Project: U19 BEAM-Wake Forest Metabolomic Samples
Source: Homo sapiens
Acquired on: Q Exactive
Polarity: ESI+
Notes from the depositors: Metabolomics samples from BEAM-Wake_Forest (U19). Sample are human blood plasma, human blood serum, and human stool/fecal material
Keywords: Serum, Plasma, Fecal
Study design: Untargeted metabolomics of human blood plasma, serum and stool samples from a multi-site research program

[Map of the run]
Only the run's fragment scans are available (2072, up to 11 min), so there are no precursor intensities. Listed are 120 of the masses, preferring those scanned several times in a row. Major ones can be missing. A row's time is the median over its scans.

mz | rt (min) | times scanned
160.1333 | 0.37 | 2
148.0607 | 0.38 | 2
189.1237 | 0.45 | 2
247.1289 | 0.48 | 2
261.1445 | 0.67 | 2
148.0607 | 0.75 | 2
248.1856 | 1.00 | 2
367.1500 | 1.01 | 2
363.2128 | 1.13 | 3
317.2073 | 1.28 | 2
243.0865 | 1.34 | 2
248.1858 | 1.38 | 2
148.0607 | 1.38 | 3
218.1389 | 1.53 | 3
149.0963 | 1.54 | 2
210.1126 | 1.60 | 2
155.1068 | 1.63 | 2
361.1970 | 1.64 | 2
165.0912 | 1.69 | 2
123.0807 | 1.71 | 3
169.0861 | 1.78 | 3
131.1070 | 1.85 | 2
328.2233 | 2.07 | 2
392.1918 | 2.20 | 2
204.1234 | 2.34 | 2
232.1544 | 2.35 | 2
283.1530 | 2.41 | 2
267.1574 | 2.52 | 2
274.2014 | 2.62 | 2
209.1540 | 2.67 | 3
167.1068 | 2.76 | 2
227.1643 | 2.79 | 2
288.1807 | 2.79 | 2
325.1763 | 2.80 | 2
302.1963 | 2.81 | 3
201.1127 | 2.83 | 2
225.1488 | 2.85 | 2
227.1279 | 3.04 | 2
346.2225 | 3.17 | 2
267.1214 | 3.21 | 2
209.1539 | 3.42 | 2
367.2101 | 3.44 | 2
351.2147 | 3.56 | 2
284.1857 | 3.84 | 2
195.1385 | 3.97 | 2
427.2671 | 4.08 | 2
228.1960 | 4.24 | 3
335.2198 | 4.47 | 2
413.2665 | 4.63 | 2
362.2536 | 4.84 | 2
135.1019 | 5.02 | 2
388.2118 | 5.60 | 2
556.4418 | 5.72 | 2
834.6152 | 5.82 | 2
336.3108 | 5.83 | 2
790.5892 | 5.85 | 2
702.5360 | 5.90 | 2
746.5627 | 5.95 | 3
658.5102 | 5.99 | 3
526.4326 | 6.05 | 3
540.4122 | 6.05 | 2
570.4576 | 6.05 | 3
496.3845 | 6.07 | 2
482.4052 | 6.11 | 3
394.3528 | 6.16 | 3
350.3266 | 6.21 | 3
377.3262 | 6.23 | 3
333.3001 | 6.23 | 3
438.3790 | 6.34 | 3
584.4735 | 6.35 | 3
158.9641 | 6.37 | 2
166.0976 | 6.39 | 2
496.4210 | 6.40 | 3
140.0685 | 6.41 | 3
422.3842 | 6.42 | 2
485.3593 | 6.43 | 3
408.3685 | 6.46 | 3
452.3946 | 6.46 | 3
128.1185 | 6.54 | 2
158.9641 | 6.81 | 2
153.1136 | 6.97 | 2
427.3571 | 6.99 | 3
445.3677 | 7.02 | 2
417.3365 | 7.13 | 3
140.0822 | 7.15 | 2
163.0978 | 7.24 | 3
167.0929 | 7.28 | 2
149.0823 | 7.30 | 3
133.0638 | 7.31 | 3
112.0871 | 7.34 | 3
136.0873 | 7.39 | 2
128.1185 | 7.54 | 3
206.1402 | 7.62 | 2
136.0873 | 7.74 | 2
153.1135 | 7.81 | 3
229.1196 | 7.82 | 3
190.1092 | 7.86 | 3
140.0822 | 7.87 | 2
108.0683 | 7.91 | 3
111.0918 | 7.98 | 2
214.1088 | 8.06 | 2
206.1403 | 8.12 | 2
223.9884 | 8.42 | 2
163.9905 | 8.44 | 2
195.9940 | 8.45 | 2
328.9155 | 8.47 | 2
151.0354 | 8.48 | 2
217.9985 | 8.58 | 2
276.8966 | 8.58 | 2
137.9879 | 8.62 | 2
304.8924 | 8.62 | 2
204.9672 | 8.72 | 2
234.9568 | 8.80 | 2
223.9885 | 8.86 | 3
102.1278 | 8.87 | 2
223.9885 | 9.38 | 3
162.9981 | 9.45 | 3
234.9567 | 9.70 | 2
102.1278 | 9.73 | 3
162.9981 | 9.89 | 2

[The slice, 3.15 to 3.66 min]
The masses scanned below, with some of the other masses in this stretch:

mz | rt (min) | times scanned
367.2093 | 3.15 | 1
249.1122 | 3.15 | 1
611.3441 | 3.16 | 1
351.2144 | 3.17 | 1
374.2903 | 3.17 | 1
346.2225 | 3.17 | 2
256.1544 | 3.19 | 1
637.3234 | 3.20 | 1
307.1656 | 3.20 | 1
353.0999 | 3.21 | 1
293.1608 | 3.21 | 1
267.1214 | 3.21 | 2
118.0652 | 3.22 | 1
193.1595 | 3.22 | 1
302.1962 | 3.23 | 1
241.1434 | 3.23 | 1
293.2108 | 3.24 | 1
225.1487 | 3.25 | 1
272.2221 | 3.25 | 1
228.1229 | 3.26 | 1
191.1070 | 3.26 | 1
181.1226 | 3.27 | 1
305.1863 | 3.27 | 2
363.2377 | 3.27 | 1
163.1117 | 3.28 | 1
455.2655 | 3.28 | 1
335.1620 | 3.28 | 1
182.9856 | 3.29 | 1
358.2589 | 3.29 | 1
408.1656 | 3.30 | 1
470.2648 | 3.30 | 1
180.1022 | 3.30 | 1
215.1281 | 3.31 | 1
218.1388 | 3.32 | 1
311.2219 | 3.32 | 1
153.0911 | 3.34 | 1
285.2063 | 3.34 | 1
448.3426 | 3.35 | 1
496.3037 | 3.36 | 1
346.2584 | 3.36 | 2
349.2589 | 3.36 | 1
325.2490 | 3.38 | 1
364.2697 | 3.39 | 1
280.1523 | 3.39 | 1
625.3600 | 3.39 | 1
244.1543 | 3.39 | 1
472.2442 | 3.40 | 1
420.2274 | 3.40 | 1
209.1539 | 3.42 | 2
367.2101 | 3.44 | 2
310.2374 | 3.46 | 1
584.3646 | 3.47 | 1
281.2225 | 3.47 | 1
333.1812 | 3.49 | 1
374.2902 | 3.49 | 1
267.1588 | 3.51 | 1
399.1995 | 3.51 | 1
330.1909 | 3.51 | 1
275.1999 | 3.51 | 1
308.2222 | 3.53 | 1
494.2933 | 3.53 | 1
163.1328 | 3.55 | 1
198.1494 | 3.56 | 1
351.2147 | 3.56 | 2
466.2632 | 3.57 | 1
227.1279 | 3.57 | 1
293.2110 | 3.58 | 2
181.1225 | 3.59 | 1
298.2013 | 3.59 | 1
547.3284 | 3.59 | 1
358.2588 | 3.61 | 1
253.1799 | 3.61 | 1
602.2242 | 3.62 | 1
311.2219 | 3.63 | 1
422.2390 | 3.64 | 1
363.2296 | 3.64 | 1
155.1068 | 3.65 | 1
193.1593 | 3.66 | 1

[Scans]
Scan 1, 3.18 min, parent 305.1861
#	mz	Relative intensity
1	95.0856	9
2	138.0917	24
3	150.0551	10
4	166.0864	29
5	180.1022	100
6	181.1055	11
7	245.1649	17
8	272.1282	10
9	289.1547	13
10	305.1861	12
Peaks explained: 289.1547 C16H21N2O3+, 245.1649 C15H21N2O+, 180.1022 C10H14NO2+, 166.0864 C9H12NO2+, 150.0551 C8H8NO2+, 138.0917 C8H12NO+. Ion formula C17H25N2O3+; adduct and structure open. Estimated probability 0.98.

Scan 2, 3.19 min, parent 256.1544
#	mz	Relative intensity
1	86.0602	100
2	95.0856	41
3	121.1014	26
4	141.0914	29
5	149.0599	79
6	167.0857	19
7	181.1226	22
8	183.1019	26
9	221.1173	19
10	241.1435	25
Ion formula C13H22NO4+; adduct and structure open. Estimated probability 0.99. Likely class: Benzene and substituted derivatives.

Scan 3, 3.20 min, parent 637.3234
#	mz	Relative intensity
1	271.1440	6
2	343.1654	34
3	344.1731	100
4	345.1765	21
Ion C34H45N4O8+, likely [2M+H]+ of C17H22N2O4; structure open. This ion alone may not settle the call. Estimated probability 0.76.

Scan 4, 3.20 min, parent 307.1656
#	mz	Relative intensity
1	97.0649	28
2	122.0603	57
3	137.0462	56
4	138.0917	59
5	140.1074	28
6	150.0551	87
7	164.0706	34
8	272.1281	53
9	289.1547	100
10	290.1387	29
Assigned product ions: 289.1547 C16H21N2O3+, 150.0551 C8H8NO2+, 138.0917 C8H12NO+. Ion formula C16H23N2O4+; adduct and structure open. Estimated probability 0.98.

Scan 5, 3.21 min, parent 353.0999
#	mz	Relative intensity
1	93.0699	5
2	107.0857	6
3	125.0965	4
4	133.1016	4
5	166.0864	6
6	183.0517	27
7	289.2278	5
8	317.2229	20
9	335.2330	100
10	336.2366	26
Ion formula C18H18NaO6+; adduct and structure open. This ion alone may not settle the call.

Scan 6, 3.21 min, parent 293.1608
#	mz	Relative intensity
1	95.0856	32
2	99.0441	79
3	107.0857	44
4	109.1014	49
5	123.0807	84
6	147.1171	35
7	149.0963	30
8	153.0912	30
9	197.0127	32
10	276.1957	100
Small ions: 147.1171 C11H15+, 123.0807 C8H11O+, 109.1014 C8H13+, 107.0857 C8H11+, 99.0441 C5H7O2+. No confident formula. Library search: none.

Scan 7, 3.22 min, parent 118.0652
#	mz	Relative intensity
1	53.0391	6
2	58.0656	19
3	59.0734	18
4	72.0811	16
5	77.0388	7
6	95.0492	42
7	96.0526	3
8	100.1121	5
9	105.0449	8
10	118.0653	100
Ion formula C8H8N+; adduct and structure open.

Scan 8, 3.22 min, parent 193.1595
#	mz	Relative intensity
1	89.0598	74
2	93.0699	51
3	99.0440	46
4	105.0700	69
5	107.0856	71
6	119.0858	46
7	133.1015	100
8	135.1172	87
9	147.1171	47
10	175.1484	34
Assigned ions: 135.1172 C10H15+, 133.1015 C10H13+, 107.0856 C8H11+. Ion formula C13H21O+; adduct and structure open. Estimated probability 1.00.

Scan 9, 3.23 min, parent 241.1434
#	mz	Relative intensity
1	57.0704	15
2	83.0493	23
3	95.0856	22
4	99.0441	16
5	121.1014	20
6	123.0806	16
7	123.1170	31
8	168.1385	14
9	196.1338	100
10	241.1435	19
Precursor loses C6H10O4 to 95.0856. Best ion formula, uncertain: C13H21O4+. Estimated probability 0.87.
Possible structures for C13H20O4 [M+H]+ (probability):
0.04 bis(prop-2-enyl) heptanedioate, C=CCOC(=O)CCCCCC(=O)OCC=C
0.03 C#CCOC(=O)CCCCCCCCC(=O)O (in silico)
0.03 9-acetyloxynona-2,7-dienyl acetate, CC(=O)OCC=CCCCC=CCOC(C)=O
0.90 not listed

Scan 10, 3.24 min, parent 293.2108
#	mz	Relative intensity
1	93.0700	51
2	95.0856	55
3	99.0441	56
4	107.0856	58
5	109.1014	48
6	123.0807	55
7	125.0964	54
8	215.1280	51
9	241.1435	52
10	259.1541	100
Assigned ions: 107.0856 C8H11+, 99.0441 C5H7O2+. Ion formula C18H29O3+; adduct and structure open. Estimated probability 0.98.

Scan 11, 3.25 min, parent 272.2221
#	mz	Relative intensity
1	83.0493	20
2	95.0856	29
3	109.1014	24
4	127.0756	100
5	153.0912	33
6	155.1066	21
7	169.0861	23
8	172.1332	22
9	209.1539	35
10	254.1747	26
Best ion formula, uncertain: C15H30NO3+. Estimated probability 0.85.

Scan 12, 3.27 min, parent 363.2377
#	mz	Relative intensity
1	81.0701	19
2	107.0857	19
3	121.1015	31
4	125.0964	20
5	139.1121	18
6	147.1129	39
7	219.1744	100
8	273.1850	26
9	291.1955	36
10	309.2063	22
Ion C18H35O7+, likely [M+H]+ of C18H34O7; structure open. Estimated probability 0.93.

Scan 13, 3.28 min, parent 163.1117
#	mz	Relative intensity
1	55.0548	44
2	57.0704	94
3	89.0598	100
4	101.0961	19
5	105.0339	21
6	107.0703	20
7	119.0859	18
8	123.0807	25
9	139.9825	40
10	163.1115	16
Best ion formula, uncertain: C11H15O+. A better scan would help confirm this. Estimated probability 0.90.

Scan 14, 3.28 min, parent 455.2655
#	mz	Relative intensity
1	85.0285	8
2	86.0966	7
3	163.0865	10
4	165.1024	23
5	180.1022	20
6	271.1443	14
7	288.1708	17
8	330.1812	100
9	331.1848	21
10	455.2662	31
Ion formula C25H35N4O4+; adduct and structure open. Estimated probability 0.91.

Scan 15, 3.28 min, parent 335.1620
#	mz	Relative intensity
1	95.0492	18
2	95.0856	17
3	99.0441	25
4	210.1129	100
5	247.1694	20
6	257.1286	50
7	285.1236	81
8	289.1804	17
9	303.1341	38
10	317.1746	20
Ion C17H23N2O5+, likely [M+H]+ of C17H22N2O5; structure open. A better scan would help confirm this. Estimated probability 0.72.

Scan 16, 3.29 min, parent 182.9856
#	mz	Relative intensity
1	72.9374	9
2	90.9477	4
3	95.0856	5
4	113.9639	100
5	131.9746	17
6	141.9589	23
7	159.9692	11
Reads as inorganic or metal-containing ion. Estimated probability 0.80.

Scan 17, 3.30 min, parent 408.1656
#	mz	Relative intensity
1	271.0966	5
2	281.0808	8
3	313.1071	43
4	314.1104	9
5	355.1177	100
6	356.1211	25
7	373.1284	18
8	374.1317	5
Precursor loses H2O + NH3 to 373.1284. Tentatively COc1cc(CCC(=O)O)cc(-c2cc(CCC(=O)O)cc(OC)c2O)c1O (C20H22O8, [M+NH4]+). Estimated probability 0.64. Likely class: Phenylpropanoic acids.
Possible structures for C20H22O8 [M+NH4]+ (probability):
0.64 COc1cc(CCC(=O)O)cc(-c2cc(CCC(=O)O)cc(OC)c2O)c1O
0.36 not listed

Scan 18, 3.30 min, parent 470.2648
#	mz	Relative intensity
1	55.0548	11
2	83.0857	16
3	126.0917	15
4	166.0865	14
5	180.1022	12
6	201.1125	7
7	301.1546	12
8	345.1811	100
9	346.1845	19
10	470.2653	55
Best ion formula, uncertain: C26H36N3O5+. May be an in-source fragment. Estimated probability 0.68.

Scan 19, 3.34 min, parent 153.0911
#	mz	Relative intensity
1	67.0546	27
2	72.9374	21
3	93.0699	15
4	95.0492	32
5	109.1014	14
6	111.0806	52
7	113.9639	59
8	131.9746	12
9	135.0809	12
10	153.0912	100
Precursor loses H2O to 135.0809, C2H2O to 111.0806, CO2 to 109.1014, C2H4O2 to 93.0699. Assigned product ions: 111.0806 C7H11O+, 95.0492 C6H7O+, 93.0699 C7H9+, 67.0546 C5H7+. Ion C9H13O2+, likely [M+H]+ of C9H12O2; structure open. Estimated probability 0.79.

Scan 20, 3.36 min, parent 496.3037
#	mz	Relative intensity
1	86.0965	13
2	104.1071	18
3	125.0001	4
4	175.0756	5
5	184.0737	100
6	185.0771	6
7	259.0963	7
[M+H]+ of PC 15:0, C23H46NO8P. Estimated probability 0.92.

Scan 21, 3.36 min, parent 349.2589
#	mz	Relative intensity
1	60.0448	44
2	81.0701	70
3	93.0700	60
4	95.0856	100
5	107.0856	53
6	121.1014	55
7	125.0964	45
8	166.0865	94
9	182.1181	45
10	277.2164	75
Fragment formulas: 277.2164 C18H29O2+, 95.0856 C7H11+, 93.0700 C7H9+, 81.0701 C6H9+. Ion C18H37O6+, likely [M+H]+ of C18H36O6; structure open. Estimated probability 0.93. Likely class: Fatty Acyls.
Possible structures for C18H36O6 [M+H]+ (probability):
0.19 9,10,12,13-Tetrahydroxyoctadecanoic acid, CCCCCC(O)C(O)CC(O)C(O)CCCCCCCC(=O)O
0.05 O=C(O)CCCCCCCC(O)CCC(O)C(O)CCCCCO (in silico)
0.76 not listed

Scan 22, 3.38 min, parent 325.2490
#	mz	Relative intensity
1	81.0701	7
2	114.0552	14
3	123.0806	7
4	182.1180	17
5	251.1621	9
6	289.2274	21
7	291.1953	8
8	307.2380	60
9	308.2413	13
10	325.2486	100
Fragment formulas: 307.2380 C18H31N2O2+, 289.2274 C18H29N2O+. Ion formula C18H33N2O3+; adduct and structure open. Estimated probability 0.98.

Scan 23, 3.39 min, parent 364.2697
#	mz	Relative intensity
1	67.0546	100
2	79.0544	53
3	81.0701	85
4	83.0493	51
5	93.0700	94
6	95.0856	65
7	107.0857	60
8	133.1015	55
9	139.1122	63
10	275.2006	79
Assigned ions: 275.2006 C18H27O2+, 93.0700 C7H9+, 81.0701 C6H9+, 67.0546 C5H7+. Ion C18H38NO6+, likely [M+NH4]+ of C18H34O6; structure open. Estimated probability 0.97.

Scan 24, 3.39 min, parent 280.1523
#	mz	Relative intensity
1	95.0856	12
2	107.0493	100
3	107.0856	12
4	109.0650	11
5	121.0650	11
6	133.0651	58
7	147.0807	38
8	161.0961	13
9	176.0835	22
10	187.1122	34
Ion C13H23NNaO4+, likely [M+Na]+ of C13H23NO4; structure open. This ion alone may not settle the call. Estimated probability 0.80.

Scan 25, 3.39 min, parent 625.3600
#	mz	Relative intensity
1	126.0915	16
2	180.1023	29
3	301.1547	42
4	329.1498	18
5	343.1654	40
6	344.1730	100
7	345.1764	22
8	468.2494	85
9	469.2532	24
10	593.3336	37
Ion C34H49N4O7+, likely [M+H]+ of C34H48N4O7; structure open. Estimated probability 0.96. Likely class: Tetrapyrroles and derivatives.

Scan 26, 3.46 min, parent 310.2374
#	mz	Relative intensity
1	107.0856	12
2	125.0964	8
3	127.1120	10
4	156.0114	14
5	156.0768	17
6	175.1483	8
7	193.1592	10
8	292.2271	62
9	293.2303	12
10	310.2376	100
Ion formula C18H32NO3+; adduct and structure open. Estimated probability 0.97.

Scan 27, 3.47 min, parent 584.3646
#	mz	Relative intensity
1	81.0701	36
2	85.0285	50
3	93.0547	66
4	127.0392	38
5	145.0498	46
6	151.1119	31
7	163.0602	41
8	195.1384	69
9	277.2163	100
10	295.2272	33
Ion C27H54NO12+, likely [M+NH4]+ of C27H50O12; structure open. Estimated probability 0.71.

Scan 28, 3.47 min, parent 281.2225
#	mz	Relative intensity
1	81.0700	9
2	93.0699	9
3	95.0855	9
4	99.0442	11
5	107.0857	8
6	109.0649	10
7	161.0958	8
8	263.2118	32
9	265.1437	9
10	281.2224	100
Ion C16H29N2O2+, likely [M+H]+ of C16H28N2O2; structure open. Estimated probability 0.71.

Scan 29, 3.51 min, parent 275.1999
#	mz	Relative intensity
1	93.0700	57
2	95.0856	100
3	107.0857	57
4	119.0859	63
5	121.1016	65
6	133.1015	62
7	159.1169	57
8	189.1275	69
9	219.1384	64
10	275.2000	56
Ion formula C18H27O2+; adduct and structure open. Estimated probability 1.00.

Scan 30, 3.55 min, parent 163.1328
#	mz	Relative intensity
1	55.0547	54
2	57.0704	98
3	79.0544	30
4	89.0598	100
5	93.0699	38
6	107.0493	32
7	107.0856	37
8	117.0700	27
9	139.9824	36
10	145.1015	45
Fragment formulas: 89.0598 C4H9O2+, 57.0704 C4H9+, 55.0547 C4H7+. Ion C8H19O3+, likely [M+H]+ of C8H18O3; structure open. Estimated probability 0.75.
Possible structures for C8H18O3 [M+H]+ (probability):
0.25 CC(O)CCOCCC(C)O
0.10 1-methoxy-3-[(2-methylpropan-2-yl)oxy]propan-2-ol, COCC(O)COC(C)(C)C
0.65 not listed

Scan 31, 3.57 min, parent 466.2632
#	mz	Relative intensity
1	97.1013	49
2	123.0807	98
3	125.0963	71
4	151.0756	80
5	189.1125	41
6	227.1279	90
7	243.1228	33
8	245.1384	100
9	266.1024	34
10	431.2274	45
Assigned product ions: 245.1384 C12H21O5+, 227.1279 C12H19O4+, 151.0756 C9H11O2+, 125.0963 C8H13O+, 123.0807 C8H11O+, 97.1013 C7H13+. Ion formula C21H40NO10+; adduct and structure open. Estimated probability 1.00.

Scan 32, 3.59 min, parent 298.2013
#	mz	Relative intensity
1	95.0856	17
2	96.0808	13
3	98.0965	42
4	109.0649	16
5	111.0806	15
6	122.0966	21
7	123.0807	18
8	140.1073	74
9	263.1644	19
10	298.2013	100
Fragments: 263.1644 C16H23O3+, 123.0807 C8H11O+, 111.0806 C7H11O+, 109.0649 C7H9O+, 95.0856 C7H11+. Ion formula C16H28NO4+; adduct and structure open. Estimated probability 0.98.

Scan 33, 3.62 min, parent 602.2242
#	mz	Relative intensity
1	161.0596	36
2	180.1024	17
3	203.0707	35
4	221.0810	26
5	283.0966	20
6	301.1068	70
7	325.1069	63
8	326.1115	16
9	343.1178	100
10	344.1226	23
Ion C30H36NO12+, likely [M+NH4]+ of C30H32O12; structure open. Estimated probability 0.83.

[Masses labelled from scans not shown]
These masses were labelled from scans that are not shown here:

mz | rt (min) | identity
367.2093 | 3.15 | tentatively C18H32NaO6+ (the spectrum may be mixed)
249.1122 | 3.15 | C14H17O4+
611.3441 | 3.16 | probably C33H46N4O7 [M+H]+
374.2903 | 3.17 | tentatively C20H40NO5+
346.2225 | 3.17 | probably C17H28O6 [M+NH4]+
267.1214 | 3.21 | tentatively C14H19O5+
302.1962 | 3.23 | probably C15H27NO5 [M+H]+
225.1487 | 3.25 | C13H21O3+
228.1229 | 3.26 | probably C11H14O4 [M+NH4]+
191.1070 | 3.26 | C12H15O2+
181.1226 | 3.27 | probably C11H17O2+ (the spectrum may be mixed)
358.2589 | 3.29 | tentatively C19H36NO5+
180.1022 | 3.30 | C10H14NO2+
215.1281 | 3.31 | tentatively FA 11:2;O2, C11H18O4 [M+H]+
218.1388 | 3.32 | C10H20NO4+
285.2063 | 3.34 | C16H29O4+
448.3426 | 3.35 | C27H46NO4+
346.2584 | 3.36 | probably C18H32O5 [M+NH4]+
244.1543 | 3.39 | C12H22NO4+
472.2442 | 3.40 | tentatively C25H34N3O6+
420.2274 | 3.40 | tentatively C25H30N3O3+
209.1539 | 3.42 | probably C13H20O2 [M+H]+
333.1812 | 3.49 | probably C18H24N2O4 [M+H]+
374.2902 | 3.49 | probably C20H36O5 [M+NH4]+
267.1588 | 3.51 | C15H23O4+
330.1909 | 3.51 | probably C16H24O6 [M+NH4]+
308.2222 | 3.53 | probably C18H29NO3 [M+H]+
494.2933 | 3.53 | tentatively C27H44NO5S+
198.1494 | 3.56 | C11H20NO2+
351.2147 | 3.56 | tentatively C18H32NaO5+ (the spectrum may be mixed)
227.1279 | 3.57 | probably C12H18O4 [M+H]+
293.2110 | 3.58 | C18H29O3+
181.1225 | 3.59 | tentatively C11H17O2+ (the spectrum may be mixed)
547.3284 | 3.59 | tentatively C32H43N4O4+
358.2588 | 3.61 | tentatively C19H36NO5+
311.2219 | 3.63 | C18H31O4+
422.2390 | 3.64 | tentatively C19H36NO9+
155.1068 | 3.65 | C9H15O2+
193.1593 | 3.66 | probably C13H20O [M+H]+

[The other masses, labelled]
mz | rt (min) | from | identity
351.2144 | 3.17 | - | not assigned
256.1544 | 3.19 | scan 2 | C13H22NO4+
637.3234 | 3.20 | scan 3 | probably C17H22N2O4 [2M+H]+
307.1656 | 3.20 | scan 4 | C16H23N2O4+
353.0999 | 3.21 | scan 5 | probably C18H18NaO6+
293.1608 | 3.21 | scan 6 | not assigned
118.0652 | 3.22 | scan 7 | probably C8H8N+
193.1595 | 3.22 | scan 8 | C13H21O+
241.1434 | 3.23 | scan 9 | tentatively C13H21O4+
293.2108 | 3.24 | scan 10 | C18H29O3+
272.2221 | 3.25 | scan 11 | tentatively C15H30NO3+
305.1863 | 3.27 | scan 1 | C17H25N2O3+
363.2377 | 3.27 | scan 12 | probably C18H34O7 [M+H]+
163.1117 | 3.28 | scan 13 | tentatively C11H15O+
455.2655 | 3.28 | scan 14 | C25H35N4O4+
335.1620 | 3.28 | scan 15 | probably C17H22N2O5 [M+H]+
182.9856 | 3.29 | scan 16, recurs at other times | probably an inorganic or metal-containing ion (perhaps background, or a peak's tail)
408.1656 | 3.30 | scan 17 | tentatively COc1cc(CCC(=O)O)cc(-c2cc(CCC(=O)O)cc(OC)c2O)c1O, C20H22O8 [M+NH4]+
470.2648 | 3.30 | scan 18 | tentatively C26H36N3O5+
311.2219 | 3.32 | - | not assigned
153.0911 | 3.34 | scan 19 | probably C9H12O2 [M+H]+
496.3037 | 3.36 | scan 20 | PC 15:0, C23H46NO8P [M+H]+
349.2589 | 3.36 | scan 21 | probably C18H36O6 [M+H]+
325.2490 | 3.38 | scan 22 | C18H33N2O3+
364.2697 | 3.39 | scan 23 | probably C18H34O6 [M+NH4]+
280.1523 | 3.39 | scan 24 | probably C13H23NO4 [M+Na]+
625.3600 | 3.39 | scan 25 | probably C34H48N4O7 [M+H]+
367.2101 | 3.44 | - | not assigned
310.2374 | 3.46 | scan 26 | C18H32NO3+
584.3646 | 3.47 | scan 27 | probably C27H50O12 [M+NH4]+
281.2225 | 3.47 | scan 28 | probably C16H28N2O2 [M+H]+
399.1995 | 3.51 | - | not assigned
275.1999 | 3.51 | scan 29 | C18H27O2+
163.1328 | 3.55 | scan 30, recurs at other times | probably C8H18O3 [M+H]+ (perhaps background, or a peak's tail)
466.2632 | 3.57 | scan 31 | C21H40NO10+
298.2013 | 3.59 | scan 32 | C16H28NO4+
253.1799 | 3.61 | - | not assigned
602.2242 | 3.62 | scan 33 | probably C30H32O12 [M+NH4]+
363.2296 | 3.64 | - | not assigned